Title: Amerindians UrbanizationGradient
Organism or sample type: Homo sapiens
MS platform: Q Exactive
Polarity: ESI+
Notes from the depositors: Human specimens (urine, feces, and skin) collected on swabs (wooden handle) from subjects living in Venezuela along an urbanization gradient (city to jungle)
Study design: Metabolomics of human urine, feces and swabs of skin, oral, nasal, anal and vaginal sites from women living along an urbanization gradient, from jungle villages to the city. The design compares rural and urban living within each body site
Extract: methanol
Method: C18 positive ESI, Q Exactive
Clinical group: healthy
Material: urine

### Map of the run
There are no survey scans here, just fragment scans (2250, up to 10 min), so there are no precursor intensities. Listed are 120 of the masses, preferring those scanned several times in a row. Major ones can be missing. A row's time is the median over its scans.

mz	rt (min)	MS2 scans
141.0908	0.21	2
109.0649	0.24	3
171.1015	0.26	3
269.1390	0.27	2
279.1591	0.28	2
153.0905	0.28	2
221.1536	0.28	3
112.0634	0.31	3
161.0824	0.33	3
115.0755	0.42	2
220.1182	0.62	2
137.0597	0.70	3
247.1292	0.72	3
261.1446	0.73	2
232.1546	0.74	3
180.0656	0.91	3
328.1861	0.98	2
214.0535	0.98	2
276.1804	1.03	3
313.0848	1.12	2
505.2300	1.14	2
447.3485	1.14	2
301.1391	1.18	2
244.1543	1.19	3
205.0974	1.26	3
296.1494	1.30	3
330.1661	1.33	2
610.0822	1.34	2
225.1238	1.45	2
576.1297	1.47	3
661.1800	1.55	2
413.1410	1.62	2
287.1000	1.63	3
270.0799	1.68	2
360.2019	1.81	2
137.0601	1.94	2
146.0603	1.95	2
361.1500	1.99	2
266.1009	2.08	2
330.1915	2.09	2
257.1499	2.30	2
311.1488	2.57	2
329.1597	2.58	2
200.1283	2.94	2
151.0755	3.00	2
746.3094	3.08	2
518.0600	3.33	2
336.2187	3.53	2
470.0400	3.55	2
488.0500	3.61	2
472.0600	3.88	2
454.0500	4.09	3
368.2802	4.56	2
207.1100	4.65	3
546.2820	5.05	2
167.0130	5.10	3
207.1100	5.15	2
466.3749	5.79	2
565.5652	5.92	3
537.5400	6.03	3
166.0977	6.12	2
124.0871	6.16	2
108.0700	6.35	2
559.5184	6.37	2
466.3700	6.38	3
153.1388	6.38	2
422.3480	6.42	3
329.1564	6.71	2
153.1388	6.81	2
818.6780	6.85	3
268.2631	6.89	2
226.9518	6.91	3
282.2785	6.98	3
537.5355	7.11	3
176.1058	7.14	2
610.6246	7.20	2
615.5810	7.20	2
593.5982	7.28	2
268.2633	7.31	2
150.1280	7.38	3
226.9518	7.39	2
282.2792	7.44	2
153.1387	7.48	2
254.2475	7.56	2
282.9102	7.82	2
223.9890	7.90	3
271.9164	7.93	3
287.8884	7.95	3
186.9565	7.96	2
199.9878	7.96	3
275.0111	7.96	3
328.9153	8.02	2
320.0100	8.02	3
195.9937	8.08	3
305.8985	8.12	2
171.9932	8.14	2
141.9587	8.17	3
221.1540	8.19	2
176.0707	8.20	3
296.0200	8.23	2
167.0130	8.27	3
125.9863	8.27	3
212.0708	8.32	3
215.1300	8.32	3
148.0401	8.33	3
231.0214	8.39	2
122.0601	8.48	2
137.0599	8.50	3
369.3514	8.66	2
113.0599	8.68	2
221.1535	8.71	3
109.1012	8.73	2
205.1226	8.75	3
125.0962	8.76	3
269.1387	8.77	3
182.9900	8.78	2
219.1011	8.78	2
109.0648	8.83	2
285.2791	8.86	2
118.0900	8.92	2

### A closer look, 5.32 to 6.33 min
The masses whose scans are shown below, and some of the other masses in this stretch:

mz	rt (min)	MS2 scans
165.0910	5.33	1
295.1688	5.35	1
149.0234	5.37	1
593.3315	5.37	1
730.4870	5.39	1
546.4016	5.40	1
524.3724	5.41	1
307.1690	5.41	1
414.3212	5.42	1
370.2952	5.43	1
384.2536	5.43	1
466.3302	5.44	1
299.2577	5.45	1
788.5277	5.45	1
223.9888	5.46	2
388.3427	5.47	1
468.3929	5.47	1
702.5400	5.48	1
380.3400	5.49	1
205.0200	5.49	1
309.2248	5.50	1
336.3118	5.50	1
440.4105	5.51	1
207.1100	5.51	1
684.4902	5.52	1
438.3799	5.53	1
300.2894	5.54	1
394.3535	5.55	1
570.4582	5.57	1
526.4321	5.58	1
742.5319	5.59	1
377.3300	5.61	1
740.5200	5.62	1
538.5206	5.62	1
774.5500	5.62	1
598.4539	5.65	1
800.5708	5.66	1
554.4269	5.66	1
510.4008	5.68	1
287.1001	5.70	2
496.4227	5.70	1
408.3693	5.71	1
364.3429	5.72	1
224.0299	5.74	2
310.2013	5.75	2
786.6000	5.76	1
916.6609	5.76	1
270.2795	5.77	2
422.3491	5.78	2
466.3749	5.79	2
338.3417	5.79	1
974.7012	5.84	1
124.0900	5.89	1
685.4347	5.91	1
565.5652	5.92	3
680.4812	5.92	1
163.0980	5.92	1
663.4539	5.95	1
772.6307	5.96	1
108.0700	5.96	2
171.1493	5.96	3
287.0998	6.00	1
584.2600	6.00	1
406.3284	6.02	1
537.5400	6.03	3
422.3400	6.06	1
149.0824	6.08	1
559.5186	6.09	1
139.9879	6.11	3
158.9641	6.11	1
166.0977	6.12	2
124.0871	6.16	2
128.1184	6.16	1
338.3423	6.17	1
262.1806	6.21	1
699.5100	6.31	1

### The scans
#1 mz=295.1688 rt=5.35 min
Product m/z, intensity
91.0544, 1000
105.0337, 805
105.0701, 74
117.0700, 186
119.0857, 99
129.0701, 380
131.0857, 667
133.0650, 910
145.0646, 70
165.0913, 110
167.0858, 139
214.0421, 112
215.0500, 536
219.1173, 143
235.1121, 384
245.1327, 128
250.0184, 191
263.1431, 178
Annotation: C20H23O2+; most likely C20H22O2 as [M+H]+. No structure assigned. (p = 0.90).
Peaks: 263.1431: C19H19O+ | 245.1327: C19H17+ | 235.1121: C17H15O+ | 219.1173: C17H15+ | 167.0858: C13H11+ | 165.0913: C10H13O2+ | 145.0646: C10H9O+ | 133.0650: C9H9O+ | 131.0857: C10H11+ | 129.0701: C10H9+ | 119.0857: C9H11+ | 117.0700: C9H9+ | 105.0701: C8H9+ | 105.0337: C7H5O+ | 91.0544: C7H7+

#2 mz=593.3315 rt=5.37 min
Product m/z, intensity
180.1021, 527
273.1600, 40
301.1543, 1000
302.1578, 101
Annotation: Ion formula C33H45N4O6+; adduct and structure open. (p = 1.00).
Peaks: 301.1543: C17H21N2O3+ | 273.1600: C16H21N2O2+ | 180.1021: C10H14NO2+

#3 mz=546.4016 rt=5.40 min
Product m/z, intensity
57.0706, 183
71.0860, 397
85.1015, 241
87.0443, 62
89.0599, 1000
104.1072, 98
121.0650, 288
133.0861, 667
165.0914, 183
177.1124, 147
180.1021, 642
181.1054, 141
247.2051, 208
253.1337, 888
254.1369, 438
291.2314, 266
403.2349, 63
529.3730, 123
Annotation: Ion formula C29H56NO8+; adduct and structure open. (p = 0.98).
Peaks: 529.3730: C29H53O8+ | 403.2349: C20H35O8+ | 291.2314: C19H31O2+ | 247.2051: C17H27O+ | 180.1021: C10H14NO2+ | 165.0914: C10H13O2+ | 121.0650: C8H9O+ | 87.0443: C4H7O2+ | 85.1015: C6H13+ | 71.0860: C5H11+ | 57.0706: C4H9+

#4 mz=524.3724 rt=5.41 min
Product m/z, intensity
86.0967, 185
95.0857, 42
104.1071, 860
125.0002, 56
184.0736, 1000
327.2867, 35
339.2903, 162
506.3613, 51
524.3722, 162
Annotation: Fragments are those of a lysophosphatidylcholine. Mass fits LPC 18:0, C26H54NO7P, as [M+H]+. Branching and the place of the chain on the backbone are not determined.
Peaks: 524.3722: C26H55NO7P+ (precursor) | 506.3613: C26H53NO6P+ | 339.2903: C21H39O3+ | 184.0736: C5H15NO4P+ | 125.0002: C2H6O4P+ | 104.1071: C5H14NO+ | 95.0857: C7H11+ | 86.0967: C5H12N+

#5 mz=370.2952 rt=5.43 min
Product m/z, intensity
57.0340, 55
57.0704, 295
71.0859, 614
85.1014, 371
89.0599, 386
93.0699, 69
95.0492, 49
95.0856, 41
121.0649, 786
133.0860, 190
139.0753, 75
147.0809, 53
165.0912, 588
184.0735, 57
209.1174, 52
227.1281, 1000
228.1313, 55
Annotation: C21H40NO4+; most likely C21H36O4 as [M+NH4]+. No structure assigned. (p = 0.97). Class: Phenol ethers.
Peaks: 227.1281: C12H19O4+ | 165.0912: C10H13O2+ | 147.0809: C10H11O+ | 139.0753: C8H11O2+ | 121.0649: C8H9O+ | 95.0856: C7H11+ | 95.0492: C6H7O+ | 93.0699: C7H9+ | 85.1014: C6H13+ | 71.0859: C5H11+ | 57.0704: C4H9+ | 57.0340: C3H5O+

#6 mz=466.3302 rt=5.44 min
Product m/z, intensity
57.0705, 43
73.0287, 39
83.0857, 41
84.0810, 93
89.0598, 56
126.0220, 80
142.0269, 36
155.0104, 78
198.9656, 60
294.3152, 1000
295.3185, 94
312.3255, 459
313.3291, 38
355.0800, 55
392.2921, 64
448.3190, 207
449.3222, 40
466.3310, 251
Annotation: C23H49NO6P+; most likely C23H48NO6P as [M+H]+. No structure assigned. (p = 0.96). Class: Glycerophospholipids.
Peaks: 466.3310: C23H49NO6P+ (precursor) | 448.3190: C23H47NO5P+ | 392.2921: C20H43NO4P+ | 312.3255: C20H42NO+ | 294.3152: C20H40N+ | 155.0104: C3H8O5P+ | 84.0810: C5H10N+ | 83.0857: C6H11+ | 57.0705: C4H9+

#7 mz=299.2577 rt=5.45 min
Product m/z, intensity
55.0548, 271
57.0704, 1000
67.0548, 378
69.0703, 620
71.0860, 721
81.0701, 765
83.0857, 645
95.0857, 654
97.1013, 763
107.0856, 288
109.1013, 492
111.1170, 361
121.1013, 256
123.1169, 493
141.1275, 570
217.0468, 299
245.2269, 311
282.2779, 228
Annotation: Ion formula C18H35O3+; adduct and structure open. (p = 1.00).
Peaks: 245.2269: C18H29+ | 141.1275: C9H17O+ | 123.1169: C9H15+ | 121.1013: C9H13+ | 111.1170: C8H15+ | 109.1013: C8H13+ | 107.0856: C8H11+ | 97.1013: C7H13+ | 95.0857: C7H11+ | 83.0857: C6H11+ | 81.0701: C6H9+ | 71.0860: C5H11+ | 69.0703: C5H9+ | 67.0548: C5H7+ | 57.0704: C4H9+ | 55.0548: C4H7+

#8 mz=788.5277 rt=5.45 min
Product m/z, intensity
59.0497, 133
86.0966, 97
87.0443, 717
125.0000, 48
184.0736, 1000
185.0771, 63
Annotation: Precursor ion composition C45H75NO8P+; no structure assigned.
Peaks: 184.0736: C5H15NO4P+ | 125.0000: C2H6O4P+ | 87.0443: C4H7O2+ | 86.0966: C5H12N+ | 59.0497: C3H7O+

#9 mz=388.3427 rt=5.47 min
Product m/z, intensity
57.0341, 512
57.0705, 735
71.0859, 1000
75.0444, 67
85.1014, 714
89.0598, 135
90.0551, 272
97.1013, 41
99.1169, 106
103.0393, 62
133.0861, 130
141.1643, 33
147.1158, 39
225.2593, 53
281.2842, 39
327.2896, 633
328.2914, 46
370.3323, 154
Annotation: C22H46NO4+; most likely C22H45NO4 as [M+H]+. No structure assigned. (p = 0.94).
Peaks: 370.3323: C22H44NO3+ | 327.2896: C20H39O3+ | 103.0393: C4H7O3+ | 99.1169: C7H15+ | 97.1013: C7H13+ | 90.0551: C3H8NO2+ | 85.1014: C6H13+ | 75.0444: C3H7O2+ | 71.0859: C5H11+ | 57.0705: C4H9+ | 57.0341: C3H5O+

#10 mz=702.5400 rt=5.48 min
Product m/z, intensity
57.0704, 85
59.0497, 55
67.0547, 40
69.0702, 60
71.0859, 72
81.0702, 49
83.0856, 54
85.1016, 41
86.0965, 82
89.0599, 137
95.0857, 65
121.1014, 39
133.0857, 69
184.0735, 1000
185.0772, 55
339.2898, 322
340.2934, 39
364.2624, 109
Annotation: Ion formula C39H77NO7P+; adduct and structure open. (p = 0.97).
Peaks: 339.2898: C21H39O3+ | 184.0735: C5H15NO4P+ | 95.0857: C7H11+ | 86.0965: C5H12N+ | 85.1016: C6H13+ | 83.0856: C6H11+ | 81.0702: C6H9+ | 71.0859: C5H11+ | 69.0702: C5H9+ | 59.0497: C3H7O+ | 57.0704: C4H9+

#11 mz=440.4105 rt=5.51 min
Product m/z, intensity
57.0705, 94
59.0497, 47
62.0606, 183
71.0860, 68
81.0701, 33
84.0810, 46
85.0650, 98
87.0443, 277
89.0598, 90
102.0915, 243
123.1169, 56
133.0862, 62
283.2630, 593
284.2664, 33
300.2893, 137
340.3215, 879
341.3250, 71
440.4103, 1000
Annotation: C27H54NO3+; most likely C27H53NO3 as [M+H]+. No structure assigned. (p = 0.85).
Peaks: 440.4103: C27H54NO3+ (precursor) | 340.3215: C21H42NO2+ | 300.2893: C18H38NO2+ | 283.2630: C18H35O2+ | 123.1169: C9H15+ | 102.0915: C5H12NO+ | 87.0443: C4H7O2+ | 85.0650: C5H9O+ | 84.0810: C5H10N+ | 71.0860: C5H11+ | 62.0606: C2H8NO+ | 59.0497: C3H7O+ | 57.0705: C4H9+
Possible structures for C27H53NO3 [M+H]+ (probability): CCCCCCCCCCCCCCCC(=O)OCCN1C(C)(C)CC(O)CC1(C)C (in silico) 0.13 | other 0.87

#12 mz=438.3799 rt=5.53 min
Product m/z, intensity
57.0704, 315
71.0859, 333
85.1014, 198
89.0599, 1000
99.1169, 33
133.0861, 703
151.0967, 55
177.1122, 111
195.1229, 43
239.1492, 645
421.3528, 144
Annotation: C23H52NO6+; most likely C23H48O6 as [M+NH4]+. No structure assigned. (p = 0.99).
Peaks: 421.3528: C23H49O6+ | 239.1492: C10H23O6+ | 195.1229: C8H19O5+ | 151.0967: C6H15O4+ | 85.1014: C6H13+ | 71.0859: C5H11+ | 57.0704: C4H9+

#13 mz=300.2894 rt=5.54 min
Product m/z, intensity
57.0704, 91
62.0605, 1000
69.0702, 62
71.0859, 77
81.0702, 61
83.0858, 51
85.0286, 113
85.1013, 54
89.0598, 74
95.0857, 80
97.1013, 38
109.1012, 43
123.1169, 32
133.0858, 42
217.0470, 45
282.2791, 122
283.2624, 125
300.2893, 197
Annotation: C18H37NO2, seen as [M+H]+. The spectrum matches Palmitoylethanolamide, CCCCCCCCCCCCCCCC(=O)NCCO (MSI level 2). Lipid shorthand: NAE 16:0. Branching and double-bond position are not determined by this spectrum.
Peaks: 300.2893: C18H38NO2+ (precursor) | 283.2624: C18H35O2+ | 282.2791: C18H36NO+ | 123.1169: C9H15+ | 109.1012: C8H13+ | 97.1013: C7H13+ | 95.0857: C7H11+ | 85.1013: C6H13+ | 83.0858: C6H11+ | 81.0702: C6H9+ | 71.0859: C5H11+ | 69.0702: C5H9+ | 62.0605: C2H8NO+ | 57.0704: C4H9+

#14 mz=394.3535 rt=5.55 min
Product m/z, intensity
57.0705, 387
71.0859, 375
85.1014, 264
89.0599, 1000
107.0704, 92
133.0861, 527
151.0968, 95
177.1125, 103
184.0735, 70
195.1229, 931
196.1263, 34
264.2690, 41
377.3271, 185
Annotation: C21H48NO5+; most likely C21H44O5 as [M+NH4]+. No structure assigned. (p = 0.99).
Peaks: 377.3271: C21H45O5+ | 264.2690: C18H34N+ | 195.1229: C8H19O5+ | 151.0968: C6H15O4+ | 107.0704: C4H11O3+ | 85.1014: C6H13+ | 71.0859: C5H11+ | 57.0705: C4H9+

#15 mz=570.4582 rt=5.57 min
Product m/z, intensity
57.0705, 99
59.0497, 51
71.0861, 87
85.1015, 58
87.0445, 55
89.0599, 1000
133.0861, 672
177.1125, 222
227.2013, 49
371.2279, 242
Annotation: C29H64NO9+; most likely C29H60O9 as [M+NH4]+. No structure assigned. (p = 0.95).
Peaks: 371.2279: C16H35O9+ | 227.2013: C14H27O2+ | 177.1125: C8H17O4+ | 133.0861: C6H13O3+ | 89.0599: C4H9O2+ | 87.0445: C4H7O2+ | 85.1015: C6H13+ | 71.0861: C5H11+ | 59.0497: C3H7O+ | 57.0705: C4H9+
Possible structures for C29H60O9 [M+NH4]+ (probability): CCCCCCCCCCCC(C)OCCOCCOCCOCCOCCOCCOCCOCCO 0.26 | CCCCCCCCCCCCCOCCOCCOCCOCCOCCOCCOCCOCCO 0.14 | CCCCCCCCCCC(CC)OCCOCCOCCOCCOCCOCCOCCOCCO (in silico) 0.04 | CCCCCCC(CCCCCC)OCCOCCOCCOCCOCCOCCOCCOCCO (in silico) 0.03 | other 0.53

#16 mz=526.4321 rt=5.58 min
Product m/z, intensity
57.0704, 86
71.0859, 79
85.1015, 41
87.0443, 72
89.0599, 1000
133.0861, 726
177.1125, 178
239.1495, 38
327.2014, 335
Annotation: C27H60NO8+; most likely C27H56O8 as [M+NH4]+. No structure assigned. (p = 0.98). Class: Organooxygen compounds.
Peaks: 327.2014: C14H31O8+ | 87.0443: C4H7O2+ | 85.1015: C6H13+ | 71.0859: C5H11+ | 57.0704: C4H9+
Possible structures for C27H56O8 [M+NH4]+ (probability): CCCCCCCCCCCCCOCCOCCOCCOCCOCCOCCOCCO 0.19 | CCCCCCCCCCCC(C)OCCOCCOCCOCCOCCOCCOCCO (in silico) 0.10 | other 0.71

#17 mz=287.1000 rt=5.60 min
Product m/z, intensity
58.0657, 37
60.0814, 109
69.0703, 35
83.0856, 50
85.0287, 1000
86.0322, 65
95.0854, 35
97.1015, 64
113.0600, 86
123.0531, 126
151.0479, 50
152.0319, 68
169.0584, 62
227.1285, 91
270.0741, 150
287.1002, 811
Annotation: [M+Na]+ of C13H16N2O4: Phenylacetylglutamine, NC(=O)CCC(NC(=O)Cc1ccccc1)C(=O)O. (p = 0.93). Class: Carboxylic acids and derivatives.
Peaks: 287.1002: C13H16N2NaO4+ (precursor) | 270.0741: C13H13NNaO4+ | 169.0584: C5H10N2NaO3+ | 152.0319: C5H7NNaO3+ | 151.0479: C5H8N2NaO2+ | 123.0531: C4H8N2NaO+ | 113.0600: C6H9O2+ | 97.1015: C7H13+ | 85.0287: C4H5O2+ | 83.0856: C6H11+ | 60.0814: C3H10N+
Possible structures for C13H16N2O4 [M+Na]+ (probability): Phenylacetylglutamine, NC(=O)CCC(NC(=O)Cc1ccccc1)C(=O)O 0.93 | other 0.07

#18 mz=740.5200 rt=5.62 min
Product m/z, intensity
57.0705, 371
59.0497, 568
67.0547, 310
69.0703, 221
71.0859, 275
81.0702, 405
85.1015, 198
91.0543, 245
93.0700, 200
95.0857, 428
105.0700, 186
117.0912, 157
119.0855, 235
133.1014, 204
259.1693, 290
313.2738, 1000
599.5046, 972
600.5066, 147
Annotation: PE 36:4, C41H74NO8P, [M+H]+; phosphatidylethanolamine by its class-specific fragments.
Peaks: 599.5046: C39H67O4+ | 313.2738: C19H37O3+ | 259.1693: C17H23O2+ | 133.1014: C10H13+ | 119.0855: C9H11+ | 117.0912: C6H13O2+ | 105.0700: C8H9+ | 95.0857: C7H11+ | 93.0700: C7H9+ | 91.0543: C7H7+ | 85.1015: C6H13+ | 81.0702: C6H9+ | 71.0859: C5H11+ | 69.0703: C5H9+ | 67.0547: C5H7+ | 59.0497: C3H7O+ | 57.0705: C4H9+

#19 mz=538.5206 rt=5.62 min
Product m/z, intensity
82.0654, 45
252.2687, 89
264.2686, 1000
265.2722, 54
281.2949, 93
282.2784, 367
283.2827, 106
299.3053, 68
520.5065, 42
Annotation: The fragments point to ceramide: Cer 18:1;O2/16:0, C34H67NO3, [M+H]+.
Peaks: 282.2784: C18H36NO+ | 264.2686: C18H34N+ | 252.2687: C17H34N+ | 82.0654: C5H8N+

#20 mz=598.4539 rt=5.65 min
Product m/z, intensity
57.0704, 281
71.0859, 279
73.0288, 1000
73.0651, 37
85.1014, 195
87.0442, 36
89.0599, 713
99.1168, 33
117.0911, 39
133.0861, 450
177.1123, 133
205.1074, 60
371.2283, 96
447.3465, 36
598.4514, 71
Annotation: C30H64NO10+; most likely C30H60O10 as [M+NH4]+. No structure assigned. (p = 0.99).
Peaks: 598.4514: C30H64NO10+ (precursor) | 371.2283: C16H35O9+ | 205.1074: C9H17O5+ | 177.1123: C8H17O4+ | 133.0861: C6H13O3+ | 89.0599: C4H9O2+ | 85.1014: C6H13+ | 73.0288: C3H5O2+ | 71.0859: C5H11+ | 57.0704: C4H9+
Possible structures for C30H60O10 [M+NH4]+ (probability): CCCCCCCCCCCCCOCCOCCOCCOCCOCCOCCOCCOCCOC=O (in silico) 0.18 | CCCCCCCCCCCCCOCCOCCOCCOCCOCCOCCOCCOCCC(=O)O 0.04 | other 0.78

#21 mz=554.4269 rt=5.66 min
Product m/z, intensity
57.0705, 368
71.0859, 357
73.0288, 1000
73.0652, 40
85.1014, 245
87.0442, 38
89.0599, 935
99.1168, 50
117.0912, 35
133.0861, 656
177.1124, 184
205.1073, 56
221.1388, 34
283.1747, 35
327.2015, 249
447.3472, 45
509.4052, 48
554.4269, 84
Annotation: C28H60NO9+; most likely C28H56O9 as [M+NH4]+. No structure assigned. (p = 0.97).
Peaks: 554.4269: C28H60NO9+ (precursor) | 509.4052: C27H57O8+ | 327.2015: C14H31O8+ | 205.1073: C9H17O5+ | 177.1124: C8H17O4+ | 133.0861: C6H13O3+ | 99.1168: C7H15+ | 89.0599: C4H9O2+ | 85.1014: C6H13+ | 73.0652: C4H9O+ | 73.0288: C3H5O2+ | 71.0859: C5H11+ | 57.0705: C4H9+
Possible structures for C28H56O9 [M+NH4]+ (probability): CCCCCCCCCCCCCC(=O)OCCOCCOCCOCCOCCOCCOCCO 0.15 | other 0.85

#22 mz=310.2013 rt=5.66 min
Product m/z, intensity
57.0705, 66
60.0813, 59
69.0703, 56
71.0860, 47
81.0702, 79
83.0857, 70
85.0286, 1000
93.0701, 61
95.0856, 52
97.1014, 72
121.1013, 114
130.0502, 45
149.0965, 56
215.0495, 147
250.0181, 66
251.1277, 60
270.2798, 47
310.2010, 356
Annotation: CAR 10:3, C17H27NO4, [M+H]+; acylcarnitine by its class-specific fragments. Double-bond position and branching are not determined.
Peaks: 310.2010: C17H28NO4+ (precursor) | 251.1277: C14H19O4+ | 149.0965: C10H13O+ | 130.0502: C5H8NO3+ | 121.1013: C9H13+ | 97.1014: C7H13+ | 95.0856: C7H11+ | 93.0701: C7H9+ | 85.0286: C4H5O2+ | 83.0857: C6H11+ | 81.0702: C6H9+ | 71.0860: C5H11+ | 69.0703: C5H9+ | 60.0813: C3H10N+ | 57.0705: C4H9+

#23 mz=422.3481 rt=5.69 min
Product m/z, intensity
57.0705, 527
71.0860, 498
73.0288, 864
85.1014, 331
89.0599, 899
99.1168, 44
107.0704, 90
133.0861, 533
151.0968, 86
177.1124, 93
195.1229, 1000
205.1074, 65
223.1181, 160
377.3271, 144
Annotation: C22H48NO6+; most likely C22H44O6 as [M+NH4]+. No structure assigned. (p = 0.94).
Peaks: 377.3271: C21H45O5+ | 223.1181: C9H19O6+ | 205.1074: C9H17O5+ | 195.1229: C8H19O5+ | 151.0968: C6H15O4+ | 107.0704: C4H11O3+ | 99.1168: C7H15+ | 85.1014: C6H13+ | 73.0288: C3H5O2+ | 71.0860: C5H11+ | 57.0705: C4H9+
Possible structures for C22H44O6 [M+NH4]+ (probability): CCCCCCCCCCCCCOCCOCCOCCOCCOC=O (in silico) 0.20 | other 0.80

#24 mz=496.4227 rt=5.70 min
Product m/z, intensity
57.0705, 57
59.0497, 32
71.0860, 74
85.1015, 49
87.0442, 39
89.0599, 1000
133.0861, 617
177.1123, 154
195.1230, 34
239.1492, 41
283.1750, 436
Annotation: C26H58NO7+; most likely C26H54O7 as [M+NH4]+. No structure assigned. (p = 0.91). Class: Organooxygen compounds.
Peaks: 283.1750: C12H27O7+ | 239.1492: C10H23O6+ | 85.1015: C6H13+ | 71.0860: C5H11+ | 57.0705: C4H9+

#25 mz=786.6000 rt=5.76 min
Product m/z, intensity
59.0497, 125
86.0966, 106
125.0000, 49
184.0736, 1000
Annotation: Lipid: PC 36:2 (C44H84NO8P, [M+H]+).
Peaks: 184.0736: C5H15NO4P+ | 125.0000: C2H6O4P+ | 86.0966: C5H12N+ | 59.0497: C3H7O+

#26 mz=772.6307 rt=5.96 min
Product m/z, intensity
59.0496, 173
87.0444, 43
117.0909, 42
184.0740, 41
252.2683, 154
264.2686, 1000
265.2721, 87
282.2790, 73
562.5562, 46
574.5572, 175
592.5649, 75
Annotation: C44H86NO9+; most likely C44H85NO9 as [M+H]+. No structure assigned. (p = 0.97).
Peaks: 592.5649: C38H74NO3+ | 574.5572: C38H72NO2+ | 562.5562: C37H72NO2+ | 282.2790: C18H36NO+ | 264.2686: C18H34N+ | 252.2683: C17H34N+ | 117.0909: C6H13O2+ | 87.0444: C4H7O2+ | 59.0496: C3H7O+

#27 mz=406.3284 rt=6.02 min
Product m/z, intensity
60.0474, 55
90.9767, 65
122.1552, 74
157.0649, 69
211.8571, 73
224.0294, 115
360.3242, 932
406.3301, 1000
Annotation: Tentative composition C23H45NNaO3+. A better scan would help confirm this. (p = 0.78).
Peaks: 406.3301: C23H45NNaO3+ (precursor) | 360.3242: C22H43NNaO+

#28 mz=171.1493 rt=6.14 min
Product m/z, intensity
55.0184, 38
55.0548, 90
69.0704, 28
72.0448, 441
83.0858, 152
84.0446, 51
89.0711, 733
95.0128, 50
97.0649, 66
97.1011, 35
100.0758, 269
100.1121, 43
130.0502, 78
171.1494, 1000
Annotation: Tentatively 3-Cyclohexyl-1,1-dimethylurea, CN(C)C(=O)NC1CCCCC1 or a related isomer (C9H18N2O, [M+H]+). (p = 0.58).
Peaks: 171.1494: C9H19N2O+ (precursor) | 100.1121: C6H14N+ | 100.0758: C5H10NO+ | 97.1011: C7H13+ | 97.0649: C6H9O+ | 89.0711: C3H9N2O+ | 84.0446: C4H6NO+ | 83.0858: C6H11+ | 72.0448: C3H6NO+ | 55.0548: C4H7+ | 55.0184: C3H3O+
Possible structures for C9H18N2O [M+H]+ (probability): 3-Cyclohexyl-1,1-dimethylurea, CN(C)C(=O)NC1CCCCC1 0.46 | other 0.54

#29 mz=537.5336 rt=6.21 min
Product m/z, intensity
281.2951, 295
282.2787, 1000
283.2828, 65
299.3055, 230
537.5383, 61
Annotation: Tentatively N-[2-(hexadecanoylamino)ethyl]hexadecanamide, CCCCCCCCCCCCCCCC(=O)NCCNC(=O)CCCCCCCCCCCCCCC or a related isomer (C34H68N2O2, [M+H]+). (p = 0.68).
Peaks: 537.5383: C34H69N2O2+ (precursor) | 299.3055: C18H39N2O+ | 282.2787: C18H36NO+ | 281.2951: C18H37N2+

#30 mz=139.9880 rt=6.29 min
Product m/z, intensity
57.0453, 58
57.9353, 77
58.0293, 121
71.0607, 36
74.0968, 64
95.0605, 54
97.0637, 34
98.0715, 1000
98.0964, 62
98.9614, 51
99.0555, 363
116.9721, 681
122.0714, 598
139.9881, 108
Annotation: Formula: undetermined. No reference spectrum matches.

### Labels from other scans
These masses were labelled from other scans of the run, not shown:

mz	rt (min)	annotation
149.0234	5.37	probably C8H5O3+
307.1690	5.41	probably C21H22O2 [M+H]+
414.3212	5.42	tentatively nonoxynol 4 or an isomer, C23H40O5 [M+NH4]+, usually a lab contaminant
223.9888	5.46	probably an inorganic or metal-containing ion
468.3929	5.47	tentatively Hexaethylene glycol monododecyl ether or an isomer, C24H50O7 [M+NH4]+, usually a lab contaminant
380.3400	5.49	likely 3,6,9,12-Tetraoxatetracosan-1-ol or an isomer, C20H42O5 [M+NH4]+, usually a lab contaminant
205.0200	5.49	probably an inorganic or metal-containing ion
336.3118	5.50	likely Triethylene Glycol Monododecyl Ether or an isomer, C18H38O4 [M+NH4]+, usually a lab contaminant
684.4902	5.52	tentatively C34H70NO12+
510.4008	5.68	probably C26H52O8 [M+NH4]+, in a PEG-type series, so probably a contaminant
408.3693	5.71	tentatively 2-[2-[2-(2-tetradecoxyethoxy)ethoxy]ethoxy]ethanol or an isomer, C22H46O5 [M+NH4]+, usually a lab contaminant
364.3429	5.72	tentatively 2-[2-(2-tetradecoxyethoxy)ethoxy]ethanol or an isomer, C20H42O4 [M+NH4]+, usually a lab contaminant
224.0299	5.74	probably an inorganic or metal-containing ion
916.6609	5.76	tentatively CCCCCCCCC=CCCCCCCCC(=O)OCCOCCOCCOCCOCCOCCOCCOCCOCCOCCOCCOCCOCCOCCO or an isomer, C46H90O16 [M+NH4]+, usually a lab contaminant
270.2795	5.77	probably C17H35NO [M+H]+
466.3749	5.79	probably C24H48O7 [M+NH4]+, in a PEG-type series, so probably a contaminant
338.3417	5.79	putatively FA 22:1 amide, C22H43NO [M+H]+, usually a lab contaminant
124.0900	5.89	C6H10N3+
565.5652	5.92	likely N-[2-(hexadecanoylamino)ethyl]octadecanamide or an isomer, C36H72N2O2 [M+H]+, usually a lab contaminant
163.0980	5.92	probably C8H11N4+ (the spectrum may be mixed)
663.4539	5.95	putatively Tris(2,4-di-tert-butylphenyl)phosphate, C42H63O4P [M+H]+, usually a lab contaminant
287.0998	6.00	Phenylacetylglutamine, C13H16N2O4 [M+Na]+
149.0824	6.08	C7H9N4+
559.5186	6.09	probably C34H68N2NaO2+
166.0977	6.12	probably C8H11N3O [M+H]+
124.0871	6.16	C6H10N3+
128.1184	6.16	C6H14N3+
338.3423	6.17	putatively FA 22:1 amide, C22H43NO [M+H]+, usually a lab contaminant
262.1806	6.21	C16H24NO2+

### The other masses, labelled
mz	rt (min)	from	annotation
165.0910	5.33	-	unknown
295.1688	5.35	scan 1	probably C20H22O2 [M+H]+
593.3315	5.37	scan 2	C33H45N4O6+
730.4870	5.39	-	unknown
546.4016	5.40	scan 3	C29H56NO8+
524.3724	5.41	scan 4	LPC 18:0, C26H54NO7P [M+H]+
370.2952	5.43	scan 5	probably C21H36O4 [M+NH4]+
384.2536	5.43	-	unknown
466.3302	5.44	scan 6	probably C23H48NO6P [M+H]+
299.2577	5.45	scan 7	C18H35O3+
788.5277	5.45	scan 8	C45H75NO8P+
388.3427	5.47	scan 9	probably C22H45NO4 [M+H]+
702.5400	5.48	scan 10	C39H77NO7P+
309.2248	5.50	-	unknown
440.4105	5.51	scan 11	probably C27H53NO3 [M+H]+
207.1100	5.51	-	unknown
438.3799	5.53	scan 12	probably C23H48O6 [M+NH4]+, in a PEG-type series, so probably a contaminant
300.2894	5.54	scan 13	putatively Palmitoylethanolamide or an isomer, C18H37NO2 [M+H]+
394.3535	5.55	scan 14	probably C21H44O5 [M+NH4]+, in a PEG-type series, so probably a contaminant
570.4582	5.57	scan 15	probably C29H60O9 [M+NH4]+, in a PEG-type series, so probably a contaminant
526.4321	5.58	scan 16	probably C27H56O8 [M+NH4]+, in a PEG-type series, so probably a contaminant
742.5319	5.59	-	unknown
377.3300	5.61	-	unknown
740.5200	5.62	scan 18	PE 36:4, C41H74NO8P [M+H]+
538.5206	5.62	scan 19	Cer 18:1;O2/16:0, C34H67NO3 [M+H]+
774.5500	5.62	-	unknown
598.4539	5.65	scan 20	probably C30H60O10 [M+NH4]+, in a PEG-type series, so probably a contaminant
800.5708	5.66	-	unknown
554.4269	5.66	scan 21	probably C28H56O9 [M+NH4]+, in a PEG-type series, so probably a contaminant
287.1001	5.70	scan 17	Phenylacetylglutamine, C13H16N2O4 [M+Na]+
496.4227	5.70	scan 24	probably C26H54O7 [M+NH4]+
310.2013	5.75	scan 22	CAR 10:3, C17H27NO4 [M+H]+
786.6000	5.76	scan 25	PC 36:2, C44H84NO8P [M+H]+
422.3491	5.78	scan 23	probably C22H44O6 [M+NH4]+, in a PEG-type series, so probably a contaminant
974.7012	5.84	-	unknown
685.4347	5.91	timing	probably [M+Na]+ of the molecule that gives 663.4539 (putatively Tris(2,4-di-tert-butylphenyl)phosphate), usually a lab contaminant
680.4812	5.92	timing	probably [M+NH4]+ of the molecule that gives 663.4539 (putatively Tris(2,4-di-tert-butylphenyl)phosphate), usually a lab contaminant
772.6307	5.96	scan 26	probably C44H85NO9 [M+H]+
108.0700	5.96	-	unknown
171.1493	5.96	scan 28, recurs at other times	tentatively 3-Cyclohexyl-1,1-dimethylurea or an isomer, C9H18N2O [M+H]+ (perhaps background, or a peak's tail)
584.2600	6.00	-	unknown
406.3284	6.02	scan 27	tentatively C23H45NNaO3+
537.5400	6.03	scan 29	tentatively N-[2-(hexadecanoylamino)ethyl]hexadecanamide or an isomer, C34H68N2O2 [M+H]+, usually a lab contaminant
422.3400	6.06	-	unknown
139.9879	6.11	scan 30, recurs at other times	unknown (perhaps background, or a peak's tail)
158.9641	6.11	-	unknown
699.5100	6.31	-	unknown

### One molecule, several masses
- At 5.95 min, 3 masses probably come from one molecule, putatively Tris(2,4-di-tert-butylphenyl)phosphate (C42H63O4P), usually a lab contaminant: 663.4539 [M+H]+, 685.4347 [M+Na]+ and 680.4812 [M+NH4]+.